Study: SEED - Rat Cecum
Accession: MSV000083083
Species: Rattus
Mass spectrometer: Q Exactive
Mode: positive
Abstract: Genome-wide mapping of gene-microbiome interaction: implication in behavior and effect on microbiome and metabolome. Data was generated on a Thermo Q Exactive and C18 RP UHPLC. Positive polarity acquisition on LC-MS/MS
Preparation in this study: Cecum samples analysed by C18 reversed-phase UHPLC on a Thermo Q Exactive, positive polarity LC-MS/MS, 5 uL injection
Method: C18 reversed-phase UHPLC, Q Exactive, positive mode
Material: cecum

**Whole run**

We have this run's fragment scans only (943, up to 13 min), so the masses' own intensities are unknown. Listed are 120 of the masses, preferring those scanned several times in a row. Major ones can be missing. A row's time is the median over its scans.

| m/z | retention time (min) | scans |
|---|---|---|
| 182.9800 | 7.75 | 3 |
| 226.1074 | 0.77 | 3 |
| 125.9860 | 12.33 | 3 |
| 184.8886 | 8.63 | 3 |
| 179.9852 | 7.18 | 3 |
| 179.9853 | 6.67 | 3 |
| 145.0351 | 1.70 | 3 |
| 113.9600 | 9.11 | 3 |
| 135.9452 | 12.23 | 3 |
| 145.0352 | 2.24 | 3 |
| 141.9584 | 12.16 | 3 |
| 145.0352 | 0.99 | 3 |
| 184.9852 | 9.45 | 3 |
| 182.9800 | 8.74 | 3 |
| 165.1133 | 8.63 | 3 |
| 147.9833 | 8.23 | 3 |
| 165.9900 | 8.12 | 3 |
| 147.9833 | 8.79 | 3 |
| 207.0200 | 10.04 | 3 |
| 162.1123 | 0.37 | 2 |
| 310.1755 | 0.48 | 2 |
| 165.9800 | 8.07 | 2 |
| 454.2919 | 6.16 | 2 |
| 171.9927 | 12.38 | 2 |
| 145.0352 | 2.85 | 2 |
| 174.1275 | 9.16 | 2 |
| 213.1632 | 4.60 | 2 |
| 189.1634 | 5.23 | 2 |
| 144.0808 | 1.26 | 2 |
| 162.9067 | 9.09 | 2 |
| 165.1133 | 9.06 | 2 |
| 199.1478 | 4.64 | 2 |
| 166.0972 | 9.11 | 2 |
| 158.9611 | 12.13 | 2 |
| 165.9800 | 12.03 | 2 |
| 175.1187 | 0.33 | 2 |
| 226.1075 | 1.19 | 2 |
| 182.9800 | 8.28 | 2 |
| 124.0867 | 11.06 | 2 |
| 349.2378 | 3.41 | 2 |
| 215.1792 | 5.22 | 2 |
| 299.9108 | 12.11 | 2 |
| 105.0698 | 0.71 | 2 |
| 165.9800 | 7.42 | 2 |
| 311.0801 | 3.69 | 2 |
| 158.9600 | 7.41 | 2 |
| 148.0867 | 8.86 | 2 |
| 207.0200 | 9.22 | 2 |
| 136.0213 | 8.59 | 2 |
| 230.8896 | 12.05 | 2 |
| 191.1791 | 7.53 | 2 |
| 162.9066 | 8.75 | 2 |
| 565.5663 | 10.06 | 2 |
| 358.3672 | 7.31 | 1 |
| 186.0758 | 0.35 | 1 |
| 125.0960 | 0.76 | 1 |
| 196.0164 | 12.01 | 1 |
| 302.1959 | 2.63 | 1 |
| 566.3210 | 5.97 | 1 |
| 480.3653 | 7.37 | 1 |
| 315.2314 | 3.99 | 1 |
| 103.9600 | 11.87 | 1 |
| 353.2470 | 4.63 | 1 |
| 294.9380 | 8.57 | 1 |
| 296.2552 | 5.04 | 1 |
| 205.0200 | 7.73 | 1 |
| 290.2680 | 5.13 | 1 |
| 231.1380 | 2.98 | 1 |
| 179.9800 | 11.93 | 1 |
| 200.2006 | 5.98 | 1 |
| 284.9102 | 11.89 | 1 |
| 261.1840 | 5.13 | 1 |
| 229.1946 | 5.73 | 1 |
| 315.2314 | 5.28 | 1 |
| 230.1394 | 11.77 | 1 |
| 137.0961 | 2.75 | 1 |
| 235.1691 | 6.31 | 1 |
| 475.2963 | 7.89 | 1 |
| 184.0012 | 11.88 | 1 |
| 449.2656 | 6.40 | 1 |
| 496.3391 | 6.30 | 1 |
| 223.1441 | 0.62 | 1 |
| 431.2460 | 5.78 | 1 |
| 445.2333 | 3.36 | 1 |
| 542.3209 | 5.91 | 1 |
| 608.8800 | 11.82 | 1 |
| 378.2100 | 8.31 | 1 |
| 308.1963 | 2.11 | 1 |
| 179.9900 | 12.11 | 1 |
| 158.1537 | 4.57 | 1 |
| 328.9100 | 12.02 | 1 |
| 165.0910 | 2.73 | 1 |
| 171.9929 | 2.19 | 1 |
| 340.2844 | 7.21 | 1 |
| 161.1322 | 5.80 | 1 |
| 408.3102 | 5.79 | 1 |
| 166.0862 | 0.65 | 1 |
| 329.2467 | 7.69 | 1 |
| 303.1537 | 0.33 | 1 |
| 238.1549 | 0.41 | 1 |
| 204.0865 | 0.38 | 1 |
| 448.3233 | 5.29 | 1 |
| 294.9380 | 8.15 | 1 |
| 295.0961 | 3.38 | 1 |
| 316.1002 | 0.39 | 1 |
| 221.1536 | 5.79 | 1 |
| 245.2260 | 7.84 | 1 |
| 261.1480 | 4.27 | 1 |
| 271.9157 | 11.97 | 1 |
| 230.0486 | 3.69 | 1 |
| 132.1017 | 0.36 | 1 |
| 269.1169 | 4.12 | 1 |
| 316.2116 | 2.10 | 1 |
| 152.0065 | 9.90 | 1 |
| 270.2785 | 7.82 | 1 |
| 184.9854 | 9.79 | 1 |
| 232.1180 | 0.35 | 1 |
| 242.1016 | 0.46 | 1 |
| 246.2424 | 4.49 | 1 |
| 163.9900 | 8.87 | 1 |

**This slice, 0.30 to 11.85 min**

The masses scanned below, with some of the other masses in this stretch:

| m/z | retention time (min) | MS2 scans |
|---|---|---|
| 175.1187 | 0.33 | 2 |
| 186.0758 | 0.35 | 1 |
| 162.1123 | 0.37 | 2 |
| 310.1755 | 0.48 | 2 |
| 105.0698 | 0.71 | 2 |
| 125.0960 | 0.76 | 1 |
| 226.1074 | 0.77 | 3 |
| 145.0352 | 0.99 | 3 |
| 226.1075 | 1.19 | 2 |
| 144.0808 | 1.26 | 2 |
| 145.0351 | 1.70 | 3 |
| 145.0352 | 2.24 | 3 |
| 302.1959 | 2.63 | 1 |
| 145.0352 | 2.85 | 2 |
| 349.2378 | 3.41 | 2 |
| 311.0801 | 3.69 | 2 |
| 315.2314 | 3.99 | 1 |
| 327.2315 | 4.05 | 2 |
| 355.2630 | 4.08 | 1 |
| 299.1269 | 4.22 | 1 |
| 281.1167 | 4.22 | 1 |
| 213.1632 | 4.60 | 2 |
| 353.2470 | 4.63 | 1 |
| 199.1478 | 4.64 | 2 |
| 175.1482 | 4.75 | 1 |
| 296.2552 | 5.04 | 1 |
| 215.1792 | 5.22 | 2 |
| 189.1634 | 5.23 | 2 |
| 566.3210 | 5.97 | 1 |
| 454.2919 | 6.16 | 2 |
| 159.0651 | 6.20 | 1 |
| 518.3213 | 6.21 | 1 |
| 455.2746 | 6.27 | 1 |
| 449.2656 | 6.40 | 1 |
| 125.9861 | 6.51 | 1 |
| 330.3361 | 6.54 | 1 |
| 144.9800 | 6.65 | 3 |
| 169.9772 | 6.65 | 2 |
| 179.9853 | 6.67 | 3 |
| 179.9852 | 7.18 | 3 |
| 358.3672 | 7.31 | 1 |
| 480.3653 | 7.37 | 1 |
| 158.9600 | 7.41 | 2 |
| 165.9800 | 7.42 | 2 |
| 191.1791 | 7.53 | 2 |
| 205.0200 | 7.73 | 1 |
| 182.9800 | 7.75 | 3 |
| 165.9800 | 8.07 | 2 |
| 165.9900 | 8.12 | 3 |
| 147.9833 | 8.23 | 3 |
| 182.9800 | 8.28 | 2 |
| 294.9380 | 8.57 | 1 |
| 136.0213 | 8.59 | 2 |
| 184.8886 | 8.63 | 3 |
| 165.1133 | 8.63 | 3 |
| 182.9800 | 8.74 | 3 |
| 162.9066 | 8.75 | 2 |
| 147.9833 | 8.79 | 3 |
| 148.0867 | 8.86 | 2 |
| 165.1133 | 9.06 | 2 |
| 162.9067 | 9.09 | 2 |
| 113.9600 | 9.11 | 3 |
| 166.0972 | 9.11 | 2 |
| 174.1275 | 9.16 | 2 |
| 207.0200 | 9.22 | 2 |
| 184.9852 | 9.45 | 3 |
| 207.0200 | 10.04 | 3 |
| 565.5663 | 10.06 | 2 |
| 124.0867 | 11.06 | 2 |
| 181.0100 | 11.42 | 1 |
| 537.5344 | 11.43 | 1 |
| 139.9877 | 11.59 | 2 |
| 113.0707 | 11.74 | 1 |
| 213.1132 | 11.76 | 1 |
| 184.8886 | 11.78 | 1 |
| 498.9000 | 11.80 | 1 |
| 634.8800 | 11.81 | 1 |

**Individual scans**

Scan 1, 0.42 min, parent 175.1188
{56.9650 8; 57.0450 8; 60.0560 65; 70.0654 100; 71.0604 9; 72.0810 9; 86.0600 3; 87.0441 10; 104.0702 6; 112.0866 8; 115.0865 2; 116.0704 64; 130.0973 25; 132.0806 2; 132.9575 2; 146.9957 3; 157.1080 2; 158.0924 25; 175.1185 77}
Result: [M+H]+, C6H14N4O2, N=C(N)NCCCC(N)C(=O)O, Arginine [level 2].
Peak formulas, by exact mass:
- m/z 175.1185 C6H15N4O2+ precursor
- m/z 158.0924 C6H12N3O2+ (loss of NH3)
- m/z 157.1080 C6H13N4O+ (loss of H2O)
- m/z 130.0973 C5H12N3O+ (loss of CH3NO)
- m/z 116.0704 C5H10NO2+ (loss of CH5N3)
- m/z 115.0865 C5H11N2O+ (loss of CH4N2O)
- m/z 112.0866 C5H10N3+ (loss of CH5NO2)
- m/z 72.0810 C4H10N+ (loss of C2H5N3O2)
- m/z 70.0654 C4H8N+ (loss of C2H7N3O2)

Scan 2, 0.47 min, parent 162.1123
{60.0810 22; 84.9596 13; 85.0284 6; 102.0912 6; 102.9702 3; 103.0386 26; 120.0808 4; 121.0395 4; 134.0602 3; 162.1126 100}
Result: The ion is C7H16NO3+. (p = 1.00).
Peak formulas, by exact mass:
- m/z 162.1126 C7H16NO3+ precursor
- m/z 103.0386 C4H7O3+ (loss of C3H9N)
- m/z 102.0912 C5H12NO+ (loss of C2H4O2)
- m/z 85.0284 C4H5O2+
- m/z 60.0810 C3H10N+ (loss of C4H6O3)

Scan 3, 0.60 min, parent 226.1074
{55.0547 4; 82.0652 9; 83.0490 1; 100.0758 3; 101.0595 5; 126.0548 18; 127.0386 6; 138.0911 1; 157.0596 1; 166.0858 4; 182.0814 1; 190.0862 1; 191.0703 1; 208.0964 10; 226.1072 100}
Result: The ion is C11H16NO4+. (p = 0.98).
Peak formulas, by exact mass:
- m/z 226.1072 C11H16NO4+ precursor
- m/z 208.0964 C11H14NO3+ (loss of H2O)
- m/z 166.0858 C9H12NO2+ (loss of C2H4O2)
- m/z 127.0386 C6H7O3+ (loss of C5H9NO)
- m/z 126.0548 C6H8NO2+ (loss of C5H8O2)
- m/z 101.0595 C5H9O2+ (loss of C6H7NO2)
- m/z 100.0758 C5H10NO+ (loss of C6H6O3)
- m/z 83.0490 C5H7O+ (loss of C6H9NO3)
- m/z 82.0652 C5H8N+ (loss of C6H8O4)
- m/z 55.0547 C4H7+ (loss of C7H9NO4)

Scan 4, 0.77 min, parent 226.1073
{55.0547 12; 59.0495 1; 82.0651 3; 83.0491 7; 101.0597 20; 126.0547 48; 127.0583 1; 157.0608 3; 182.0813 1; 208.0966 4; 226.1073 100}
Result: Ion formula probably C11H16NO4+. (p = 0.63).
Structure candidates for C11H15NO4 [M+H]+, most likely first:
- 5-(3-hydroxy-2-methyl-4-oxo-1-pyridinyl)pentanoic acid, Cc1c(O)c(=O)ccn1CCCCC(=O)O: 0.35
- something else: 0.65
Peak formulas, by exact mass:
- m/z 226.1073 C11H16NO4+ precursor
- m/z 208.0966 C11H14NO3+ (loss of H2O)
- m/z 126.0547 C6H8NO2+ (loss of C5H8O2)
- m/z 101.0597 C5H9O2+ (loss of C6H7NO2)
- m/z 83.0491 C5H7O+ (loss of C6H9NO3)
- m/z 82.0651 C5H8N+ (loss of C6H8O4)
- m/z 55.0547 C4H7+ (loss of C7H9NO4)

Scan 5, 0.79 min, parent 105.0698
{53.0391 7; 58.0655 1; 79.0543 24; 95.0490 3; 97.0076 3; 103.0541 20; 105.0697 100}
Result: The ion is C8H9+. (p = 1.00).
Peak formulas, by exact mass:
- m/z 105.0697 C8H9+ precursor
- m/z 79.0543 C6H7+ (loss of C2H2)
- m/z 53.0391 C4H5+ (loss of C4H4)

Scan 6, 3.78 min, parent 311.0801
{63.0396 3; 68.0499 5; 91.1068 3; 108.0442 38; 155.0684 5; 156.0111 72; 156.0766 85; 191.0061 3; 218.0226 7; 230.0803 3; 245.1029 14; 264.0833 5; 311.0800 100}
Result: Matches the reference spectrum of Sulfadimethoxine. Formula C12H14N4O4S, ion [M+H]+, structure COc1cc(NS(=O)(=O)c2ccc(N)cc2)nc(OC)n1.
Peak formulas, by exact mass:
- m/z 311.0800 C12H15N4O4S+ precursor
- m/z 245.1029 C12H13N4O2+ (loss of H2O2S)
- m/z 218.0226 C6H8N3O4S+ (loss of C6H7N)
- m/z 156.0766 C6H10N3O2+ (loss of C6H5NO2S)
- m/z 156.0111 C6H6NO2S+ (loss of C6H9N3O2)
- m/z 108.0442 C6H6NO+

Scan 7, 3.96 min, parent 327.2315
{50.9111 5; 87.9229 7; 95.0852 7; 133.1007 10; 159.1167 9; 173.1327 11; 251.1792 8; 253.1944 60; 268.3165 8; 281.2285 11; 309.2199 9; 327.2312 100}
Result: The ion is C22H31O2+. (p = 1.00).
Peak formulas, by exact mass:
- m/z 327.2312 C22H31O2+ precursor
- m/z 309.2199 C22H29O+ (loss of H2O)
- m/z 253.1944 C19H25+ (loss of C3H6O2)
- m/z 251.1792 C19H23+ (loss of C3H8O2)
- m/z 173.1327 C13H17+ (loss of C9H14O2)
- m/z 159.1167 C12H15+ (loss of C10H16O2)
- m/z 133.1007 C10H13+ (loss of C12H18O2)
- m/z 95.0852 C7H11+

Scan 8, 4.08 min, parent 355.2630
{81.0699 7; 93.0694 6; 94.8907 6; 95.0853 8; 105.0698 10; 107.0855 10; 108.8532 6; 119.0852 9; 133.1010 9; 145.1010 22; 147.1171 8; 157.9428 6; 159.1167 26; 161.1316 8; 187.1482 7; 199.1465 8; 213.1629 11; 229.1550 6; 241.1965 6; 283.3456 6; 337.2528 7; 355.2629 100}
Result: The ion is C24H35O2+. (p = 1.00). Class: Steroids and steroid derivatives.
Peak formulas, by exact mass:
- m/z 355.2629 C24H35O2+ precursor
- m/z 337.2528 C24H33O+ (loss of H2O)
- m/z 213.1629 C16H21+ (loss of C8H14O2)
- m/z 187.1482 C14H19+ (loss of C10H16O2)
- m/z 161.1316 C12H17+ (loss of C12H18O2)
- m/z 159.1167 C12H15+ (loss of C12H20O2)
- m/z 147.1171 C11H15+
- m/z 145.1010 C11H13+
- m/z 133.1010 C10H13+
- m/z 119.0852 C9H11+
- m/z 107.0855 C8H11+
- m/z 105.0698 C8H9+
- m/z 95.0853 C7H11+
- m/z 93.0694 C7H9+
- m/z 81.0699 C6H9+

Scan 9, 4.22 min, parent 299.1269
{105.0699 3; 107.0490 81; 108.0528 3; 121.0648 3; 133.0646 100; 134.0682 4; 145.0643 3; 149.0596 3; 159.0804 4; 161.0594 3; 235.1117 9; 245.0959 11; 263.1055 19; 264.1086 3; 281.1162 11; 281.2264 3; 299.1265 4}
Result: Enterolactone, C18H18O4, [M+H]+, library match (level 2). SMILES O=C1OCC(Cc2cccc(O)c2)C1Cc1cccc(O)c1.
Peak formulas, by exact mass:
- m/z 299.1265 C18H19O4+ precursor
- m/z 281.1162 C18H17O3+ (loss of H2O)
- m/z 263.1055 C18H15O2+ (loss of 2 H2O)
- m/z 245.0959 C18H13O+ (loss of 3 H2O)
- m/z 235.1117 C17H15O+ (loss of CH2O2 + H2O)
- m/z 161.0594 C10H9O2+ (loss of C8H10O2)
- m/z 159.0804 C11H11O+ (loss of C7H8O3)
- m/z 149.0596 C9H9O2+ (loss of C9H10O2)
- m/z 145.0643 C10H9O+ (loss of C8H10O3)
- m/z 133.0646 C9H9O+ (loss of C9H10O3)
- m/z 121.0648 C8H9O+ (loss of C10H10O3)
- m/z 107.0490 C7H7O+ (loss of C11H12O3)
- m/z 105.0699 C8H9+ (loss of C10H10O4)

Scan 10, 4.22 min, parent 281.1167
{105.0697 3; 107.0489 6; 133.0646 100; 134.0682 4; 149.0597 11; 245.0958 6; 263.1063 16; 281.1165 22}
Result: Appears at about the same time as scan 9, and together they fit one molecule, C18H18O4, as [M+H]+ there and [M+H-H2O]+ here. That would make the ion C18H17O3+.
Peak formulas, by exact mass:
- m/z 281.1165 C18H17O3+ precursor
- m/z 263.1063 C18H15O2+ (loss of H2O)
- m/z 245.0958 C18H13O+ (loss of 2 H2O)
- m/z 149.0597 C9H9O2+ (loss of C9H8O)
- m/z 133.0646 C9H9O+ (loss of C9H8O2)
- m/z 107.0489 C7H7O+ (loss of C11H10O2)

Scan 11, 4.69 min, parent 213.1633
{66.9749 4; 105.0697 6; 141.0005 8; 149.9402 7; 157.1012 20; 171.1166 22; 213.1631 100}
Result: The ion is C16H21+. (p = 0.96).
Peak formulas, by exact mass:
- m/z 213.1631 C16H21+ precursor
- m/z 171.1166 C13H15+ (loss of C3H6)
- m/z 157.1012 C12H13+ (loss of C4H8)
- m/z 105.0697 C8H9+ (loss of C8H12)

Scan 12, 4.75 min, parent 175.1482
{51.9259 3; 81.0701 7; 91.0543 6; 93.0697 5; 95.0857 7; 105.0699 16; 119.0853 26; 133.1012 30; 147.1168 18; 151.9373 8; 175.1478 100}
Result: The ion is C13H19+. (p = 1.00).
Peak formulas, by exact mass:
- m/z 175.1478 C13H19+ precursor
- m/z 147.1168 C11H15+ (loss of C2H4)
- m/z 133.1012 C10H13+ (loss of C3H6)
- m/z 119.0853 C9H11+ (loss of C4H8)
- m/z 105.0699 C8H9+ (loss of C5H10)
- m/z 95.0857 C7H11+ (loss of C6H8)
- m/z 93.0697 C7H9+ (loss of C6H10)
- m/z 91.0543 C7H7+ (loss of C6H12)
- m/z 81.0701 C6H9+ (loss of C7H10)

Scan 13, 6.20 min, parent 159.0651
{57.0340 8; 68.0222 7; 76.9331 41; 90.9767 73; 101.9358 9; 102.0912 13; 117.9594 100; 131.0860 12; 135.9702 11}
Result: Likely inorganic or metal-containing ion. (p = 0.80)

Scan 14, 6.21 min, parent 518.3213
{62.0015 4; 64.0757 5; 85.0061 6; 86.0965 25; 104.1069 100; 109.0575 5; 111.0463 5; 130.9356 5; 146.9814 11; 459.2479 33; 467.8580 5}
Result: Likely the lipid LPC 16:0 (C24H50NO7P, [M+Na]+). (p = 0.71).
Peak formulas, by exact mass:
- m/z 459.2479 C21H41NaO7P+ (loss of C3H9N)
- m/z 146.9814 C2H5NaO4P+
- m/z 104.1069 C5H14NO+
- m/z 86.0965 C5H12N+
- m/z 62.0015 C4N+

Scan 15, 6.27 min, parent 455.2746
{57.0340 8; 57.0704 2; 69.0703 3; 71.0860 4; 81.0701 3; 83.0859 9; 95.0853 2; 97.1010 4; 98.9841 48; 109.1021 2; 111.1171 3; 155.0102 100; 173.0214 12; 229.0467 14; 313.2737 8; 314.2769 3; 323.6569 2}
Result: Tentatively the lipid LPG O-15:1 (C21H43O8P, [M+H]+). (p = 0.50).
Peak formulas, by exact mass:
- m/z 313.2737 C19H37O3+ (loss of C2H7O5P)
- m/z 229.0467 C6H14O7P+
- m/z 173.0214 C3H10O6P+
- m/z 155.0102 C3H8O5P+
- m/z 98.9841 H4O4P+
- m/z 97.1010 C7H13+
- m/z 83.0859 C6H11+
- m/z 57.0340 C3H5O+

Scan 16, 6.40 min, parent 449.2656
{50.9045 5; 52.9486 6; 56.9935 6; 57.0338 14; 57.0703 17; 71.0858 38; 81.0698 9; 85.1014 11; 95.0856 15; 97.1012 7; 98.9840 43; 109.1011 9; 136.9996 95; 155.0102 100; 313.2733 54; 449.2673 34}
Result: Ion formula probably C22H42O7P+. This ion alone may not settle the call. (p = 0.78).
Peak formulas, by exact mass:
- m/z 449.2673 C22H42O7P+ precursor
- m/z 313.2733 C19H37O3+ (loss of C3H5O4P)
- m/z 155.0102 C3H8O5P+
- m/z 136.9996 C3H6O4P+
- m/z 109.1011 C8H13+
- m/z 98.9840 H4O4P+
- m/z 97.1012 C7H13+
- m/z 95.0856 C7H11+
- m/z 85.1014 C6H13+
- m/z 81.0698 C6H9+
- m/z 71.0858 C5H11+
- m/z 57.0703 C4H9+
- m/z 57.0338 C3H5O+

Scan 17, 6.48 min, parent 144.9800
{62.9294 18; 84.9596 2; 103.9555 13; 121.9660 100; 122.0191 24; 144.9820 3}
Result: Likely inorganic or metal-containing ion. (p = 0.80)

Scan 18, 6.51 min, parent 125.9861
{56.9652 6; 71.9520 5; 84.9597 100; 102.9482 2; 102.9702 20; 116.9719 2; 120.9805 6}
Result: Reads as calcium adduct ion (CaC3H4NO2+). (p = 0.65)

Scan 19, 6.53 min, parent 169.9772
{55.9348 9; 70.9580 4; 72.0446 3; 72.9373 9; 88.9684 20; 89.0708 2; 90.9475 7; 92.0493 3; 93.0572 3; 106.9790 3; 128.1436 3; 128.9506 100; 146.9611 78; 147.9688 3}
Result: Likely inorganic or metal-containing ion. (p = 0.80)

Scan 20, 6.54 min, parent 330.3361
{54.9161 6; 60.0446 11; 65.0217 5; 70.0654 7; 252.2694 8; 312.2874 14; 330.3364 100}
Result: Ion formula probably C20H44NO2+.

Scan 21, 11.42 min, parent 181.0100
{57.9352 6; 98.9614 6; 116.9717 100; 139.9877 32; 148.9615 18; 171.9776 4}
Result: Likely inorganic or metal-containing ion. (p = 0.80)

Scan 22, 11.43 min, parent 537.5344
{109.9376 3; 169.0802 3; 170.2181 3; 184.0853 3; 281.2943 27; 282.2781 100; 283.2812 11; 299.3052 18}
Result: [M+H]+ of C34H68N2O2; a weak lead is N-[2-(hexadecanoylamino)ethyl]hexadecanamide, CCCCCCCCCCCCCCCC(=O)NCCNC(=O)CCCCCCCCCCCCCCC or something close to it. (p = 0.68).
Peak formulas, by exact mass:
- m/z 299.3052 C18H39N2O+
- m/z 282.2781 C18H36NO+
- m/z 281.2943 C18H37N2+

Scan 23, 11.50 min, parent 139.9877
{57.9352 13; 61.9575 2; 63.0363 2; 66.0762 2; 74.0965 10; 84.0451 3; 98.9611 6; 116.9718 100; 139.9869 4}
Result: Likely inorganic or metal-containing ion. This scan alone may not settle the call. (p = 0.78)

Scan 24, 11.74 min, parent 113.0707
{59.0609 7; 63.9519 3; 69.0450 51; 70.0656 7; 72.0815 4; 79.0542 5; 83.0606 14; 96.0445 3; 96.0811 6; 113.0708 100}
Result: [M+H]+ of C5H8N2O; best candidate, uncertain: OCCn1ccnc1. (p = 0.56). Class: Azoles.
Structure candidates for C5H8N2O [M+H]+, most likely first:
- OCCn1ccnc1: 0.56
- something else: 0.44
Peak formulas, by exact mass:
- m/z 113.0708 C5H9N2O+ precursor
- m/z 96.0445 C5H6NO+ (loss of NH3)
- m/z 83.0606 C4H7N2+ (loss of CH2O)
- m/z 70.0656 C4H8N+ (loss of HNCO)
- m/z 69.0450 C3H5N2+ (loss of C2H4O)
- m/z 59.0609 C2H7N2+ (loss of C3H2O)

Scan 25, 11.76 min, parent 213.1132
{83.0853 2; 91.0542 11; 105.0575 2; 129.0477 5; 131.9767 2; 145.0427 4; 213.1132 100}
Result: Likely formula C12H12N4 ([M+H]+, ion C12H13N4+). This scan alone may not settle the call. (p = 0.78).
Peak formulas, by exact mass:
- m/z 213.1132 C12H13N4+ precursor
- m/z 105.0575 C7H7N+•
- m/z 91.0542 C7H7+ (loss of C5H6N4)

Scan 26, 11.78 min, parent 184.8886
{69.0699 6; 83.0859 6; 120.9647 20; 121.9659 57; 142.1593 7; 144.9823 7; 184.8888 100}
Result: Likely inorganic or metal-containing ion. (p = 0.80)

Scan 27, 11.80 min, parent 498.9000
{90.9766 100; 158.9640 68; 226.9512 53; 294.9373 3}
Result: Likely salt cluster ion. (p = 0.96)

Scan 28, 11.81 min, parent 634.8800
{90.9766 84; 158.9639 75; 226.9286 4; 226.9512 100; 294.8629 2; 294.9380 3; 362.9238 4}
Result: Likely salt cluster ion. (p = 0.80)

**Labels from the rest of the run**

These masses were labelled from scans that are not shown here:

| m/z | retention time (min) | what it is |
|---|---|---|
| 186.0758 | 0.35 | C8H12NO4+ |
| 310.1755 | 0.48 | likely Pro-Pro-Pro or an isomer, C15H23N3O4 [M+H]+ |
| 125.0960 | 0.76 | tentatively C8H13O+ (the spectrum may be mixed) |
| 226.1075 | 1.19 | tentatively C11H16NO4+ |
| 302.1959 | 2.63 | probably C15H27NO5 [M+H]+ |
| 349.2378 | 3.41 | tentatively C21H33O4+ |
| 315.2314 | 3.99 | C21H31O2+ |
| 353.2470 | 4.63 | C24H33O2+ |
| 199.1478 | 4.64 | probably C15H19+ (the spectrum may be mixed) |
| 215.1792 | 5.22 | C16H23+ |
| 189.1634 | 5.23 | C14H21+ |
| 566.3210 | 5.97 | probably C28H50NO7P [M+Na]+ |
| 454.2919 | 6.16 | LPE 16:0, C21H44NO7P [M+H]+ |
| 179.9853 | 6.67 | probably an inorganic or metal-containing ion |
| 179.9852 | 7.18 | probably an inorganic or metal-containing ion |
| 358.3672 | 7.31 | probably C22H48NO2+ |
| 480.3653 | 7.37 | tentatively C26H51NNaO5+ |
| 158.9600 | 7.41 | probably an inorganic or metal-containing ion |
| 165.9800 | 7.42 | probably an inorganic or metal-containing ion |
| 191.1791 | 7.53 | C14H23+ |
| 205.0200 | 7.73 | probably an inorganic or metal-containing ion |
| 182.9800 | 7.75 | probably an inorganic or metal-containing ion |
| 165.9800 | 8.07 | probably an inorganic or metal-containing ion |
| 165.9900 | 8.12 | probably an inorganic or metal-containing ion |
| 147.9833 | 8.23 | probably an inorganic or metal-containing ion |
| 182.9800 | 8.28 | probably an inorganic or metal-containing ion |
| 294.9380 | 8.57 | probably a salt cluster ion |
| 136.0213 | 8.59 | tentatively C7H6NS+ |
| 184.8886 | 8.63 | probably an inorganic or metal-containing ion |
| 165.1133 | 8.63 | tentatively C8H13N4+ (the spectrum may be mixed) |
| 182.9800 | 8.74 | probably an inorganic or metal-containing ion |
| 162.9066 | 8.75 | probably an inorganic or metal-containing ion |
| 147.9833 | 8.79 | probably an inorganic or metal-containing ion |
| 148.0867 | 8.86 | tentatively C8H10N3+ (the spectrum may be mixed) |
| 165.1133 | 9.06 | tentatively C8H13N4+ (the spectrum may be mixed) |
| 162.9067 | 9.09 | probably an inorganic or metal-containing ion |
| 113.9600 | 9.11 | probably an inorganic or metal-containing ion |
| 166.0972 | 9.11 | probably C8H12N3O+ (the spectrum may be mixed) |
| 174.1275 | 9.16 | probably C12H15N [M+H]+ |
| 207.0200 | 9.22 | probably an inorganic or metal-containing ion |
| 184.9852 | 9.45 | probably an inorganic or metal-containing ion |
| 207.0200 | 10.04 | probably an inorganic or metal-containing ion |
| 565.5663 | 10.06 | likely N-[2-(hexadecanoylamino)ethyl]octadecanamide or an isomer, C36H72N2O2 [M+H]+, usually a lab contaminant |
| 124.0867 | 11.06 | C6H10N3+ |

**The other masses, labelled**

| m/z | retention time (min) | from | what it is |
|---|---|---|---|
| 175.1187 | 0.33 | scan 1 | putatively Arginine, C6H14N4O2 [M+H]+ |
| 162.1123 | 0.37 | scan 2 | C7H16NO3+ |
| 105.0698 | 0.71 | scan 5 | C8H9+ |
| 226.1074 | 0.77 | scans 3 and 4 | C11H16NO4+ |
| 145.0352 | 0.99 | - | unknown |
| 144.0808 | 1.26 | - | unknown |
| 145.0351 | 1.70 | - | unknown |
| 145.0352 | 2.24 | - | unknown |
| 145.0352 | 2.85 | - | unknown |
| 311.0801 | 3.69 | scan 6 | putatively Sulfadimethoxine, C12H14N4O4S [M+H]+, often an added standard |
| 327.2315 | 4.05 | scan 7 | C22H31O2+ |
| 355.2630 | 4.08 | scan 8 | C24H35O2+ |
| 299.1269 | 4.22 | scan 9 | putatively Enterolactone, C18H18O4 [M+H]+ |
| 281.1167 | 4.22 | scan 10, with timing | probably [M+H-H2O]+ of the molecule that gives 299.1269 (putatively Enterolactone) |
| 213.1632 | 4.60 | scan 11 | C16H21+ |
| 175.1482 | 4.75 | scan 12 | C13H19+ |
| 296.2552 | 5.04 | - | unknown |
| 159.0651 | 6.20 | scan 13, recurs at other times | probably an inorganic or metal-containing ion (perhaps background, or a peak's tail) |
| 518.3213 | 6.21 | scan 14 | likely LPC 16:0, C24H50NO7P [M+Na]+ |
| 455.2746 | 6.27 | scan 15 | tentatively LPG O-15:1, C21H43O8P [M+H]+ |
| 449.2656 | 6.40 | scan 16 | tentatively C22H42O7P+ |
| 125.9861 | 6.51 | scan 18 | probably a calcium adduct ion |
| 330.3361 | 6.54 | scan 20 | tentatively C20H44NO2+ |
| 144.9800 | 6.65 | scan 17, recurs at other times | probably an inorganic or metal-containing ion (perhaps background, or a peak's tail) |
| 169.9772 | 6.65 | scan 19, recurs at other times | probably an inorganic or metal-containing ion (perhaps background, or a peak's tail) |
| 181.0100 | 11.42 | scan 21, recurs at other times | probably an inorganic or metal-containing ion (perhaps background, or a peak's tail) |
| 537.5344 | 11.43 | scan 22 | tentatively N-[2-(hexadecanoylamino)ethyl]hexadecanamide or an isomer, C34H68N2O2 [M+H]+, usually a lab contaminant |
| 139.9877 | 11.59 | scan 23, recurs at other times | probably an inorganic or metal-containing ion (perhaps background, or a peak's tail) |
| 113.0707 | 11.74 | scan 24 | tentatively OCCn1ccnc1, C5H8N2O [M+H]+ |
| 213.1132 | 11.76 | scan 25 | probably C12H12N4 [M+H]+ |
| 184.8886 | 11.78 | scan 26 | probably an inorganic or metal-containing ion |
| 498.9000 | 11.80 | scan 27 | probably a salt cluster ion |
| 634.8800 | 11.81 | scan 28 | probably a salt cluster ion |

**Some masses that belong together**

- At 4.22 min, 2 masses probably come from one molecule, putatively Enterolactone (C18H18O4): 299.1269 [M+H]+ and 281.1167 [M+H-H2O]+.